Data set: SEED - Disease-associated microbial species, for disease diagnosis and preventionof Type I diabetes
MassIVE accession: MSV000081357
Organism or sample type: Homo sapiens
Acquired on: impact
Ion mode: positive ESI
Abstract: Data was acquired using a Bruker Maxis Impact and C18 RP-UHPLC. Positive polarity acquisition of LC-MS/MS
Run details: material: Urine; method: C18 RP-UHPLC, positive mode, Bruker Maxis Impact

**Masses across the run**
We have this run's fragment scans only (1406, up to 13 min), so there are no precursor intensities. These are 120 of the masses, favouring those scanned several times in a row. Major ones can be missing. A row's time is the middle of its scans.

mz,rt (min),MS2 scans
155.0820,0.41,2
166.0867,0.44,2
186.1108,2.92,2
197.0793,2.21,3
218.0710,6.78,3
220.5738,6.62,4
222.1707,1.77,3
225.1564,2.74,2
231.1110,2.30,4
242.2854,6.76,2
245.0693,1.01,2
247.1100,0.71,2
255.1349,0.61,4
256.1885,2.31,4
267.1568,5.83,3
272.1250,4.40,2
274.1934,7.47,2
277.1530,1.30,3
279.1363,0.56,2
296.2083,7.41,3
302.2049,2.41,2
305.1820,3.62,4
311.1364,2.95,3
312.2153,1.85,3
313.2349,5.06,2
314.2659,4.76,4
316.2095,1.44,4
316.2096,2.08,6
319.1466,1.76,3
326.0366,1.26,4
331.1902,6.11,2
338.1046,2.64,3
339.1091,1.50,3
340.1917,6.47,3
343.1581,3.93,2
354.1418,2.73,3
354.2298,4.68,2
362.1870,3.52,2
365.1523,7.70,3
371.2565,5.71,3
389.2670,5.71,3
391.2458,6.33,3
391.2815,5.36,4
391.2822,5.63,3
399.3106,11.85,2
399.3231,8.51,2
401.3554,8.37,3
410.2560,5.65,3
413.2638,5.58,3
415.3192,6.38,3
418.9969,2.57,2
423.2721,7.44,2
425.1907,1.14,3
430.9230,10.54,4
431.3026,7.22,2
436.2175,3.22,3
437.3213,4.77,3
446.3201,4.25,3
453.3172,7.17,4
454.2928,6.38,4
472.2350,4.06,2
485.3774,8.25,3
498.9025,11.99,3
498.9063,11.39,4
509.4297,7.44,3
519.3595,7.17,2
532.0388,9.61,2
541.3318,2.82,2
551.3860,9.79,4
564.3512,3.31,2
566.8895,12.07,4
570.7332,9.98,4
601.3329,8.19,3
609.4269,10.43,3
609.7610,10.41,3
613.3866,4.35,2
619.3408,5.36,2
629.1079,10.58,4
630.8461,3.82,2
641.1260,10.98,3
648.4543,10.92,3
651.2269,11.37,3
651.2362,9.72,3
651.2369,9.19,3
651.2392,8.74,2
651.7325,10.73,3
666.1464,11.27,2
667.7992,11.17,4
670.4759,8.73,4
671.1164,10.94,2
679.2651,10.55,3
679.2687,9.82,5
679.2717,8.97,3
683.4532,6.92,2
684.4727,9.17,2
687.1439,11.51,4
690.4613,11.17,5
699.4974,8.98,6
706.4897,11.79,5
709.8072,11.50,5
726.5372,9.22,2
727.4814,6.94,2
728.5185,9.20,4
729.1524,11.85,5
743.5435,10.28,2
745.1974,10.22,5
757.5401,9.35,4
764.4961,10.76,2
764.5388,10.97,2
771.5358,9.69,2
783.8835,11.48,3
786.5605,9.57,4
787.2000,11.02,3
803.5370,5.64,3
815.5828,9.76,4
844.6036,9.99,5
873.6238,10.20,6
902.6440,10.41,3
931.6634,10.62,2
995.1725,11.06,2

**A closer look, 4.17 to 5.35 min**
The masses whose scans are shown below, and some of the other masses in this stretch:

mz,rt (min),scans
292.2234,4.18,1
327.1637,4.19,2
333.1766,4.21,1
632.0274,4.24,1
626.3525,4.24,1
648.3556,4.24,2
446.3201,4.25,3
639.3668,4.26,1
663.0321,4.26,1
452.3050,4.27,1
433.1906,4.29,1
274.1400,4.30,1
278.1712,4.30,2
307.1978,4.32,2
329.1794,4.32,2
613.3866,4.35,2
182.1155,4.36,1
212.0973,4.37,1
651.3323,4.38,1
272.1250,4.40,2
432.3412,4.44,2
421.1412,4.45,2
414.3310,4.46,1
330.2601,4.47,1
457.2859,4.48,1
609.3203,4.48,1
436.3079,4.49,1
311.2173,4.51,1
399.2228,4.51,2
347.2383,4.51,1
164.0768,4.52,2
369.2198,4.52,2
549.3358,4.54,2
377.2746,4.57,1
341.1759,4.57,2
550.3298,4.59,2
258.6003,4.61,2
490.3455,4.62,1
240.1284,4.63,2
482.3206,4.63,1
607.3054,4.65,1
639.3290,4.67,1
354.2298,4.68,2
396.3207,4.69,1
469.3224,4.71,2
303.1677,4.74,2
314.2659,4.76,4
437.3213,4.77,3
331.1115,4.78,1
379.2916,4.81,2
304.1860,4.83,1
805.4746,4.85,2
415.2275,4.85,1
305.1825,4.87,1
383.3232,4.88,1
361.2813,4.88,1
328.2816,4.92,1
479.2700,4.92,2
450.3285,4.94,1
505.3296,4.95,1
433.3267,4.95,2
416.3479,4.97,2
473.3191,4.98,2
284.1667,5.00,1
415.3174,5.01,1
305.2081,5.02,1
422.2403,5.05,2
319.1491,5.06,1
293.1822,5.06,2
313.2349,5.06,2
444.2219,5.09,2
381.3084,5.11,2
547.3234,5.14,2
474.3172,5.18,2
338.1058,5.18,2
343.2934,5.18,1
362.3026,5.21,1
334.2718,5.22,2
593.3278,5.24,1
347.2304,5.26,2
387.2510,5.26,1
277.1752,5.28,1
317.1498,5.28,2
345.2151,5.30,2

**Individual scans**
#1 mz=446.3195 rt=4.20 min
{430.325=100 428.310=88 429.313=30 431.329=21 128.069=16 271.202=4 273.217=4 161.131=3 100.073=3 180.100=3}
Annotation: Ion formula C27H44NO4+; adduct and structure open. Much of the strong signal is not assigned to this ion.

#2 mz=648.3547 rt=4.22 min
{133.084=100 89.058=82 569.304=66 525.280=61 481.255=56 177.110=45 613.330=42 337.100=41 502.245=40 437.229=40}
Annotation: Low-mass fragments fit 89.058 C4H9O2+. Formula: undetermined. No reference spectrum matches.

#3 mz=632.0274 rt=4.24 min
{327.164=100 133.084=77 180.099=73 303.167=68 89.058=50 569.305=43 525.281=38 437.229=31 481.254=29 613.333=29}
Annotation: Low-mass fragments fit 89.058 C4H9O2+. Formula: undetermined. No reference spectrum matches.

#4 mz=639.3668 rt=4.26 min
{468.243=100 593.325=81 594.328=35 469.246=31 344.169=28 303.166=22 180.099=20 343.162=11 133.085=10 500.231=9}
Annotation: C35H51N4O7+; most likely C35H50N4O7 as [M+H]+. No structure assigned. Estimated probability 0.89. Class: Tetrapyrroles and derivatives.
Fragment ions:
468.243 C26H34N3O5+ (C9H17NO2 lost)
344.169 C16H26NO7+

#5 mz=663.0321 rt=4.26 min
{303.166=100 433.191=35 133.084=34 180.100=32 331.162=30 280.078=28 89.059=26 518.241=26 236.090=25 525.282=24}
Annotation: Low-mass fragments fit 89.059 C4H9O2+. Formula: undetermined. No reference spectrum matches.

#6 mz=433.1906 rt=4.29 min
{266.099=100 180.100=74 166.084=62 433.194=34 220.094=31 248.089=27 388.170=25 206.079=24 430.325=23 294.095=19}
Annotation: Losses from the precursor: CH3NO to 388.170. Formula: undetermined. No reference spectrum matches.

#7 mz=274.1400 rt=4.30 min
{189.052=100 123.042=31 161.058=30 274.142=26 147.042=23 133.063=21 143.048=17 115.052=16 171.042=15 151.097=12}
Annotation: [M+H]+ of C16H19NO3; best candidate, uncertain: O=C(C=CC=Cc1ccc(O)c(O)c1)N1CCCCC1. Estimated probability 0.63.
Fragment ions:
189.052 C11H9O3+ (C5H11N lost)
171.042 C11H7O2+ (C5H13NO lost)
161.058 C10H9O2+ (C6H11NO lost)
147.042 C9H7O2+ (C7H13NO lost)
143.048 C10H7O+ (C6H13NO2 lost)
133.063 C9H9O+ (C7H11NO2 lost)
123.042 C7H7O2+ (C9H13NO lost)
115.052 C9H7+ (C7H13NO3 lost)
Possible structures for C16H19NO3 [M+H]+ (probability):
0.63 O=C(C=CC=Cc1ccc(O)c(O)c1)N1CCCCC1
0.03 O=C(C=CC=Cc1cccc(O)c1O)N1CCCCC1 (in silico)
0.34 none of these

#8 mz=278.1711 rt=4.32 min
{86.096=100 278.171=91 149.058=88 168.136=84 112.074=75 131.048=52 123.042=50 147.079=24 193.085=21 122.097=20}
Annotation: [M+H]+ of C16H23NO3, probably O=C(CCCCc1ccc(O)c(O)c1)N1CCCCC1. Estimated probability 0.72. Class: Piperidines.
Fragment ions:
278.171 precursor
193.085 C11H13O3+ (C5H11N lost)
168.136 C10H18NO+ (C6H6O2 lost)
149.058 C9H9O2+ (C7H15NO lost)
147.079 C10H11O+ (C6H13NO2 lost)
131.048 C9H7O+ (C7H17NO2 lost)
123.042 C7H7O2+ (C9H17NO lost)
122.097 C8H12N+ (C8H12O3 lost)
112.074 C6H10NO+ (C10H14O2 lost)
86.096 C5H12N+ (C11H12O3 lost)
Possible structures for C16H23NO3 [M+H]+ (probability):
0.72 O=C(CCCCc1ccc(O)c(O)c1)N1CCCCC1
0.28 none of these

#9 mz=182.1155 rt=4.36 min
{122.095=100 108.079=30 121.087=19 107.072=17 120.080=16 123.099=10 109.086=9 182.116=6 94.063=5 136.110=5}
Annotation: C10H16NO2+; most likely C10H15NO2 as [M+H]+. No structure assigned. Estimated probability 0.73.
Fragment ions:
182.116 precursor
136.110 C9H14N+ (CH2O2 lost)
122.095 C8H12N+ (C2H4O2 lost)
120.080 C8H10N+ (C2H6O2 lost)
108.079 C7H10N+ (C3H6O2 lost)
94.063 C6H8N+ (C4H8O2 lost)

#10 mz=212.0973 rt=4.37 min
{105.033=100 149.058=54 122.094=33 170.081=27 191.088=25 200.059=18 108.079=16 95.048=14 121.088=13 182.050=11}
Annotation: [M+H]+ of C11H14O4; best candidate, uncertain: 2-(2-Hydroxyethoxy)ethyl benzoate, O=C(OCCOCCO)c1ccccc1. What was isolated is the M+1 isotope of that ion. Estimated probability 0.51.

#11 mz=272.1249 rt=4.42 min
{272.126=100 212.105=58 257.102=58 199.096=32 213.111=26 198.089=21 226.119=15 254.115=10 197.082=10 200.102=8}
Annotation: C16H18NO3+; most likely C16H17NO3 as [M+H]+. No structure assigned. Estimated probability 0.96.
Fragment ions:
272.126 precursor
254.115 C16H16NO2+ (H2O lost)
212.105 C14H14NO+ (C2H4O2 lost)
198.089 C13H12NO+ (C3H6O2 lost)

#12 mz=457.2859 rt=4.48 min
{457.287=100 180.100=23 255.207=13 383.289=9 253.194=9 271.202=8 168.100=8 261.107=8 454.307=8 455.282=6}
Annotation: Losses from the precursor: C2H2O3 to 383.289. Formula: undetermined. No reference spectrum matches.

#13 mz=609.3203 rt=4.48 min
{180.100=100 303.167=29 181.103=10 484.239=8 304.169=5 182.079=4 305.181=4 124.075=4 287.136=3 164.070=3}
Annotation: C33H45N4O7+; most likely C33H44N4O7 as [M+H]+. No structure assigned. Estimated probability 0.78. Class: Tetrapyrroles and derivatives. This scan alone may not settle the call.
Fragment ions:
484.239 C26H34N3O6+ (C7H11NO lost)
182.079 C9H12NO3+
180.100 C10H14NO2+
Possible structures for C33H44N4O7 [M+H]+ (probability):
0.22 CCC1=C(C)C(Cc2[nH]c(Cc3[nH]c(CC4NC(=O)C(C)=C4CCO)c(C)c3CCC(=O)O)c(CCC(=O)O)c2C)NC1=O
0.03 CC=C1C(=O)NC(Cc2[nH]c(Cc3[nH]c(=CC4NC(=O)C(C)C4CC)c(=CO)c3CCC(=O)O)c(CCC(=O)O)c2C)C1C
0.03 CCC1C(=O)NC(Cc2[nH]c(Cc3[nH]c(C=C4NC(=O)C(C)C4CC)c(C)c3CCC(=O)O)c(CCC(=O)O)c2C)C1=CO
0.72 none of these

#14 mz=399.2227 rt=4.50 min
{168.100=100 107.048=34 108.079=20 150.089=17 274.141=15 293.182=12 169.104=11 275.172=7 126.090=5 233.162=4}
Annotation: C23H31N2O4+; most likely C23H30N2O4 as [M+H]+. No structure assigned. Estimated probability 0.85.
Fragment ions:
293.182 C16H25N2O3+ (C7H6O lost)
275.172 C16H23N2O2+ (C7H8O2 lost)
274.141 C16H20NO3+ (C7H11NO lost)
233.162 C14H21N2O+ (C9H10O3 lost)
168.100 C9H14NO2+
150.089 C9H12NO+
126.090 C7H12NO+
108.079 C7H10N+
107.048 C7H7O+

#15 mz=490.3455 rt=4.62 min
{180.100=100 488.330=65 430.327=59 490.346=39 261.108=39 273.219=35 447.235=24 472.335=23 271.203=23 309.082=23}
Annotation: Ion formula probably C29H48NO5+. This scan alone may not settle the call.

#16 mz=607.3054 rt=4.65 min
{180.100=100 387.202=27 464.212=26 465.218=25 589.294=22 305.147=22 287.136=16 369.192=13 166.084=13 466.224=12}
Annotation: Likely Cholic acid glucuronide, CC(CCC(=O)O)C1CCC2C3C(O)CC4CC(OC5OC(C(=O)O)C(O)C(O)C5O)CCC4(C)C3CC(O)C12C or a close isomer (C30H48O11, [M+Na]+). Estimated probability 0.73. Class: Steroids and steroid derivatives. This scan alone may not settle the call.
Fragment ions:
589.294 C30H46NaO10+ (H2O lost)
287.136 C10H23O9+

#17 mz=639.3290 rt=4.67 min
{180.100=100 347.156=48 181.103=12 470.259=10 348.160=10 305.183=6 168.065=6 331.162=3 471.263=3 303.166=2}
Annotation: C34H47N4O8+; most likely C34H46N4O8 as [M+H]+. No structure assigned. Estimated probability 0.77. Class: Tetrapyrroles and derivatives.
Fragment ions:
470.259 C26H36N3O5+ (C8H11NO3 lost)
180.100 C10H14NO2+
168.065 C8H10NO3+

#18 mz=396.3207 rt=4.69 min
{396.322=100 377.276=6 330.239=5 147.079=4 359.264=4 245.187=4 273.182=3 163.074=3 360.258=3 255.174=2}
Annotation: Candidate ion formulas, none certain: C22H42N3O3+, score 0.10. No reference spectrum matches.

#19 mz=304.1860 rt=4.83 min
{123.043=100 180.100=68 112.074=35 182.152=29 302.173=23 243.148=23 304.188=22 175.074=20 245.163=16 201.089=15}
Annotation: Ion formula C18H26NO3+; adduct and structure open. Estimated probability 0.91.
Fragment ions:
304.188 precursor
201.089 C13H13O2+ (C5H13NO lost)
182.152 C11H20NO+ (C7H6O2 lost)
180.100 C10H14NO2+ (C8H12O lost)
175.074 C11H11O2+ (C7H15NO lost)
123.043 C7H7O2+ (C11H19NO lost)
112.074 C6H10NO+ (C12H16O2 lost)

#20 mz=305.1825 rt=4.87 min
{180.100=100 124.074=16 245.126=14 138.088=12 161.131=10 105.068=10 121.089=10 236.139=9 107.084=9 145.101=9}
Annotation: Low-mass fragments fit 145.101 C11H13+. Candidate ion formulas, none certain: C17H25N2O3+, score 0.15. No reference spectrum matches.

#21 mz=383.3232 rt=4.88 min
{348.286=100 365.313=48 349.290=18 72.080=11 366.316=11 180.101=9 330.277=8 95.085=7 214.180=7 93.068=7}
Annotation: C22H43N2O3+; most likely C22H42N2O3 as [M+H]+. No structure assigned. Estimated probability 0.84.
Fragment ions:
365.313 C22H41N2O2+ (H2O lost)
348.286 C22H38NO2+ (H2O + NH3 lost)
330.277 C22H36NO+ (2 H2O + NH3 lost)
214.180 C12H24NO2+ (C10H19NO lost)
180.101 C10H14NO2+
95.085 C7H11+
93.068 C7H9+
72.080 C4H10N+

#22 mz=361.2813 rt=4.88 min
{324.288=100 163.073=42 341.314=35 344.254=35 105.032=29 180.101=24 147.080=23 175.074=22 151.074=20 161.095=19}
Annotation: Losses from the precursor: NH3 to 344.254. Formula: undetermined. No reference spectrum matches.

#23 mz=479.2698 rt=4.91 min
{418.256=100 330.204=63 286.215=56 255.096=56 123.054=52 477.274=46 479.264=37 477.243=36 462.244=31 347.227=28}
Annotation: Ion formula probably C25H39N2O7+. This scan alone may not settle the call. Estimated probability 0.74.
Fragment ions:
462.244 C25H36NO7+ (NH3 lost)
418.256 C24H36NO5+ (CH3NO2 lost)
330.204 C20H28NO3+ (C5H11NO4 lost)
286.215 C19H28NO+ (C6H11NO6 lost)
255.096 C11H15N2O5+
123.054 C6H7N2O+

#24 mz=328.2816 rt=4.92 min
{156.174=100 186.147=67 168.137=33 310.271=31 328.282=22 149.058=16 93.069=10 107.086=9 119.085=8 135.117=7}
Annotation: Ion C19H38NO3+; neutral C19H37NO3, RDBE 2; structure open.
Fragment ions:
328.282 precursor
310.271 C19H36NO2+ (H2O lost)
186.147 C10H20NO2+ (C9H18O lost)
168.137 C10H18NO+ (C9H20O2 lost)
156.174 C10H22N+ (C9H16O3 lost)
135.117 C10H15+
119.085 C9H11+
107.086 C8H11+
93.069 C7H9+

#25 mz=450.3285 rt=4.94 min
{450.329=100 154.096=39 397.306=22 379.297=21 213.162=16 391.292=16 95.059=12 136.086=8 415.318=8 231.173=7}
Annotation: Candidate ion formulas, none certain: C25H44N3O4+, score 0.45. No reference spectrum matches.

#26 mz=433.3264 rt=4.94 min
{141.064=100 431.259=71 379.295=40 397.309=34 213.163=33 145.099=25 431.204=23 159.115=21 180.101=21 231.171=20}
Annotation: Ion formula C27H45O4+; adduct and structure open. Estimated probability 0.94. Class: Steroids and steroid derivatives.
Fragment ions:
397.309 C27H41O2+ (2 H2O lost)
379.295 C27H39O+ (3 H2O lost)
231.171 C16H23O+
213.163 C16H21+
159.115 C12H15+
145.099 C11H13+

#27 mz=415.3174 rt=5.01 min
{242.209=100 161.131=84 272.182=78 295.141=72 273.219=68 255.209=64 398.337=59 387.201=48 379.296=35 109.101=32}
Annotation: Ion formula probably C27H43O3+. Estimated probability 0.63.
Fragment ions:
379.296 C27H39O+ (2 H2O lost)
273.219 C19H29O+ (C8H14O2 lost)
255.209 C19H27+ (C8H16O3 lost)
161.131 C12H17+
109.101 C8H13+

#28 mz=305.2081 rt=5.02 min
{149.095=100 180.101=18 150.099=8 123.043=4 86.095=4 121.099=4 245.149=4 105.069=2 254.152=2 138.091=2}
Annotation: C19H29O3+; most likely C19H28O3 as [M+H]+. No structure assigned. This scan alone may not settle the call. Estimated probability 0.71.
Fragment ions:
149.095 C10H13O+ (C9H16O2 lost)
123.043 C7H7O2+ (C12H22O lost)

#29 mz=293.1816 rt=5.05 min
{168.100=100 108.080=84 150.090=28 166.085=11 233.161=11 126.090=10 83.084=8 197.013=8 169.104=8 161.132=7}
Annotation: Losses from the precursor: C2H4O2 to 233.161. Low-mass fragments fit 83.084 C6H11+. Candidate ion formulas, none certain: C16H25N2O3+, score 0.13. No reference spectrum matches.

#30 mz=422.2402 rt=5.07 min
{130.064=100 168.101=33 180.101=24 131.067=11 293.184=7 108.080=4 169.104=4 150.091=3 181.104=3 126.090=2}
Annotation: C25H32N3O3+; most likely C25H31N3O3 as [M+H]+. No structure assigned. Estimated probability 0.90.
Fragment ions:
293.184 C16H25N2O3+ (C9H7N lost)
180.101 C10H14NO2+
168.101 C9H14NO2+
130.064 C9H8N+
108.080 C7H10N+

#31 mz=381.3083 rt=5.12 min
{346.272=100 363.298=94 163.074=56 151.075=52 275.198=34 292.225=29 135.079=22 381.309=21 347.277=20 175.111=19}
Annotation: Ion formula probably C22H41N2O3+. Estimated probability 0.55.
Fragment ions:
381.309 precursor
363.298 C22H39N2O2+ (H2O lost)
346.272 C22H36NO2+ (H2O + NH3 lost)
292.225 C18H30NO2+ (C4H11NO lost)
175.111 C12H15O+
163.074 C10H11O2+
151.075 C9H11O2+
135.079 C9H11O+

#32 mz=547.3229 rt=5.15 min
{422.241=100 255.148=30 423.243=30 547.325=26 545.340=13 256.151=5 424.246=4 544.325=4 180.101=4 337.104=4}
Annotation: C32H43N4O4+; most likely C32H42N4O4 as [M+H]+. No structure assigned. This scan alone may not settle the call. Estimated probability 0.74.
Fragment ions:
547.325 precursor
422.241 C25H32N3O3+ (C7H11NO lost)
255.148 C16H19N2O+

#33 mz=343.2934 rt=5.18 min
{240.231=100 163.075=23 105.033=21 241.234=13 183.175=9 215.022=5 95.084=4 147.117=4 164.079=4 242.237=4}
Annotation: Ion formula C19H39N2O3+; adduct and structure open. Estimated probability 1.00. Class: Carboxylic acids and derivatives.
Fragment ions:
240.231 C15H30NO+ (C4H9NO2 lost)
183.175 C12H23O+ (C7H16N2O2 lost)
163.075 C10H11O2+
105.033 C7H5O+
95.084 C7H11+

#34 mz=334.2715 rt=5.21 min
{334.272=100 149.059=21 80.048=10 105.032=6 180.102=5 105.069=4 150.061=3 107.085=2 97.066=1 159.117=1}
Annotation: Ion formula probably C21H36NO2+. Estimated probability 0.80.
Fragment ions:
334.272 precursor
180.102 C10H14NO2+ (C11H22 lost)
159.117 C12H15+ (C9H21NO2 lost)
149.059 C9H9O2+ (C12H27N lost)
107.085 C8H11+
105.069 C8H9+
105.032 C7H5O+
97.066 C6H9O+
80.048 C5H6N+

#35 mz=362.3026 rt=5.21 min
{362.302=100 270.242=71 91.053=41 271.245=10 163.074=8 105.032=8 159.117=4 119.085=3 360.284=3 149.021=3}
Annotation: Tentatively C[N+](C)(CCCCCCCCCCCCCC(=O)O)Cc1ccccc1 or a related isomer (C23H40NO2, [M]+). Estimated probability 0.56.
Fragment ions:
362.302 precursor
270.242 C16H32NO2+ (C7H8 lost)
163.074 C10H11O2+ (C13H29N lost)
159.117 C12H15+
119.085 C9H11+
105.032 C7H5O+
91.053 C7H7+

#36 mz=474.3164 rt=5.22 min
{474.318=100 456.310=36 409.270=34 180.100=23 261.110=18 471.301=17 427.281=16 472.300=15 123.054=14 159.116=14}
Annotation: Losses from the precursor: H2O to 456.310. Candidate ion formulas, none certain: C28H44NO5+, score 0.87. If C28H44NO5+: assigned product ions: 456.310 C28H42NO4+, 427.281 C27H39O4+, 409.270 C27H37O3+, 261.110 C15H17O4+, 180.100 C10H14NO2+, 159.116 C12H15+. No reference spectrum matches.

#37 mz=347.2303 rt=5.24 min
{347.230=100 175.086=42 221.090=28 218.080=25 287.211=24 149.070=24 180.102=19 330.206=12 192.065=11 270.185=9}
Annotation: C20H31N2O3+; most likely C20H30N2O3 as [M+H]+. No structure assigned. Estimated probability 0.77.
Fragment ions:
347.230 precursor
330.206 C20H28NO3+ (NH3 lost)
287.211 C18H27N2O+ (C2H4O2 lost)
270.185 C18H24NO+ (C2H7NO2 lost)
221.090 C11H13N2O3+ (C9H18 lost)
218.080 C12H12NO3+ (C8H19N lost)
192.065 C10H10NO3+ (C10H21N lost)
180.102 C10H14NO2+ (C10H17NO lost)
175.086 C10H11N2O+ (C10H20O2 lost)
149.070 C8H9N2O+ (C12H22O2 lost)

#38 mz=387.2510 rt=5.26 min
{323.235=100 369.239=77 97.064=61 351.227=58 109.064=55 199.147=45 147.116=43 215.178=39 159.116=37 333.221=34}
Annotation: Level 3: related to the [M+H-H2O]+ ion of 12-Ketolithocholic acid, CC(CCC(=O)O)C1CCC2C3CCC4CC(O)CCC4(C)C3CC(=O)C12C, with +O -H2 (+13.9793 Da). Ion formula C24H35O4+. Treat the relationship as a lead only.
Fragment ions:
369.239 C24H33O3+ (H2O lost)
351.227 C24H31O2+ (2 H2O lost)
333.221 C24H29O+ (3 H2O lost)
323.235 C23H31O+ (CH2O2 + H2O lost)
215.178 C16H23+ (C8H12O4 lost)
199.147 C15H19+ (C9H16O4 lost)
159.116 C12H15+
147.116 C11H15+

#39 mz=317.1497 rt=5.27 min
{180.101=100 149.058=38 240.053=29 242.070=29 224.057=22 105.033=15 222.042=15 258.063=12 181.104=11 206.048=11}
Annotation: Ion formula probably C17H21N2O4+. This scan alone may not settle the call. Estimated probability 0.65.
Fragment ions:
180.101 C10H14NO2+ (C7H7NO2 lost)
149.058 C9H9O2+ (C8H12N2O2 lost)
105.033 C7H5O+

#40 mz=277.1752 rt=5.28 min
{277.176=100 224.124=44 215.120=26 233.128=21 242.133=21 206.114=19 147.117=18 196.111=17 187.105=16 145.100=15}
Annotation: C15H26NaO3+; most likely C15H26O3 as [M+Na]+. No structure assigned.

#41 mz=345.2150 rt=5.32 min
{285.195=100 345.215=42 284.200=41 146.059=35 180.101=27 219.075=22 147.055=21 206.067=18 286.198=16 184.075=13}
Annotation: C20H29N2O3+; most likely C20H28N2O3 as [M+H]+. No structure assigned. Estimated probability 0.84.
Fragment ions:
345.215 precursor
285.195 C18H25N2O+ (C2H4O2 lost)
284.200 C19H26NO+ (CH3NO2 lost)
219.075 C11H11N2O3+ (C9H18 lost)
184.075 C12H10NO+ (C8H19NO2 lost)
180.101 C10H14NO2+ (C10H15NO lost)
147.055 C8H7N2O+ (C12H22O2 lost)
146.059 C9H8NO+ (C11H21NO2 lost)

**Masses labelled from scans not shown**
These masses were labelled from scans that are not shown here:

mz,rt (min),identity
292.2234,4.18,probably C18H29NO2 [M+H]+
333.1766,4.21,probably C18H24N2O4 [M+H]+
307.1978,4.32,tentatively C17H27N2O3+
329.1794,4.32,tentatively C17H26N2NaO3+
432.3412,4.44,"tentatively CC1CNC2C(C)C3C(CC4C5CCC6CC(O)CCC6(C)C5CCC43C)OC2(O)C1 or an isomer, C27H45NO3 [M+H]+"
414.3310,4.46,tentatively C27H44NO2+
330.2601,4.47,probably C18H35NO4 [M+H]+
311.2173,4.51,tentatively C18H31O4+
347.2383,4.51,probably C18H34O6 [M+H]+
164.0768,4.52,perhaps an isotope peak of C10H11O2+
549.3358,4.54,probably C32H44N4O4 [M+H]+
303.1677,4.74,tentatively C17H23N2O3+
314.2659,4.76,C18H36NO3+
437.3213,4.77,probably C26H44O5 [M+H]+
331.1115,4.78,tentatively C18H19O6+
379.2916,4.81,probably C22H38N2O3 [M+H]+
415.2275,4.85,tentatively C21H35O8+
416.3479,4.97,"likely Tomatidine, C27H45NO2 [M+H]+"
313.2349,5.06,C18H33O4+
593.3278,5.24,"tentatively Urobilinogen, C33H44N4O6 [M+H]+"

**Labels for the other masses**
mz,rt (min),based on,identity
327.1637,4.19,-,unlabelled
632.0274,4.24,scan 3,unlabelled
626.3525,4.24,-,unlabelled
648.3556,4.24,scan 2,unlabelled
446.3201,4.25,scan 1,probably C27H44NO4+ (the spectrum may be mixed)
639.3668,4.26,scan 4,probably C35H50N4O7 [M+H]+
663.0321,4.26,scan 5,unlabelled
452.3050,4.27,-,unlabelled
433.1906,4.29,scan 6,unlabelled
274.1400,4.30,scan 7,"tentatively O=C(C=CC=Cc1ccc(O)c(O)c1)N1CCCCC1, C16H19NO3 [M+H]+"
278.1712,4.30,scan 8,"likely O=C(CCCCc1ccc(O)c(O)c1)N1CCCCC1, C16H23NO3 [M+H]+"
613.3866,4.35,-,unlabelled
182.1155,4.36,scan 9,probably C10H15NO2 [M+H]+
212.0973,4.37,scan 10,perhaps an isotope peak of C11H15O4+
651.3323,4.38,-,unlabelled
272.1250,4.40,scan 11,probably C16H17NO3 [M+H]+
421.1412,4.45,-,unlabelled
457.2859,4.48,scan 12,unlabelled
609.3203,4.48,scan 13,probably C33H44N4O7 [M+H]+
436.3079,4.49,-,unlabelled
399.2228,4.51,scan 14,probably C23H30N2O4 [M+H]+
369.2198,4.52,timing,probably [M+Na]+ of the molecule that gives 347.2383 (C18H34O6)
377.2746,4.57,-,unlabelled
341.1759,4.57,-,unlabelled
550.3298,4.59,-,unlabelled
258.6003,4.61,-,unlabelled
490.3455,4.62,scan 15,tentatively C29H48NO5+
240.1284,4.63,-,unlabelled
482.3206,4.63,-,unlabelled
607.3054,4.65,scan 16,"likely Cholic acid glucuronide or an isomer, C30H48O11 [M+Na]+"
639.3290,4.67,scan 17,probably C34H46N4O8 [M+H]+
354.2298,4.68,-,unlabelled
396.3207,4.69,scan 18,unlabelled
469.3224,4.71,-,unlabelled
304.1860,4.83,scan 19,C18H26NO3+
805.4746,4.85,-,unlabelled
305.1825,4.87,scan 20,unlabelled
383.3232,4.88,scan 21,probably C22H42N2O3 [M+H]+
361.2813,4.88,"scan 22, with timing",probably [M+H-H2O]+ of the molecule that gives 379.2916 (C22H38N2O3)
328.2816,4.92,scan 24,C19H38NO3+
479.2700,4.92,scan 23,tentatively C25H39N2O7+
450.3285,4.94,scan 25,unlabelled
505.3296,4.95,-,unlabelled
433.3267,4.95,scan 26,C27H45O4+
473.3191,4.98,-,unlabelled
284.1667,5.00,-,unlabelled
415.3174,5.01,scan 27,tentatively C27H43O3+
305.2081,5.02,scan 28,probably C19H28O3 [M+H]+
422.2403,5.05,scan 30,probably C25H31N3O3 [M+H]+
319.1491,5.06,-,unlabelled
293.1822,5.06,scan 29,unlabelled
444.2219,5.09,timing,probably [M+Na]+ of the molecule that gives 422.2403 (C25H31N3O3)
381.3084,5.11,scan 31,tentatively C22H41N2O3+
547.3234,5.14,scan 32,probably C32H42N4O4 [M+H]+
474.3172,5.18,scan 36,unlabelled
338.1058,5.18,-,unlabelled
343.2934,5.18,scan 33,C19H39N2O3+
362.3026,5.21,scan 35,"tentatively C[N+](C)(CCCCCCCCCCCCCC(=O)O)Cc1ccccc1 or an isomer, C23H40NO2 [M]+"
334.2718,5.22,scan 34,tentatively C21H36NO2+
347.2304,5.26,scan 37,probably C20H30N2O3 [M+H]+
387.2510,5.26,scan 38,C24H35O4+
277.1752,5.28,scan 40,probably C15H26O3 [M+Na]+
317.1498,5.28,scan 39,tentatively C17H21N2O4+
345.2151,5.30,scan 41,probably C20H28N2O3 [M+H]+

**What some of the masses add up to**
- At 4.51 min, 2 masses probably come from one molecule, C18H34O6: 347.2383 [M+H]+ and 369.2198 [M+Na]+.
- At 4.81 min, 2 masses probably come from one molecule, C22H38N2O3: 379.2916 [M+H]+ and 361.2813 [M+H-H2O]+.
- At 5.05 min, 2 masses probably come from one molecule, C25H31N3O3: 422.2403 [M+H]+ and 444.2219 [M+Na]+.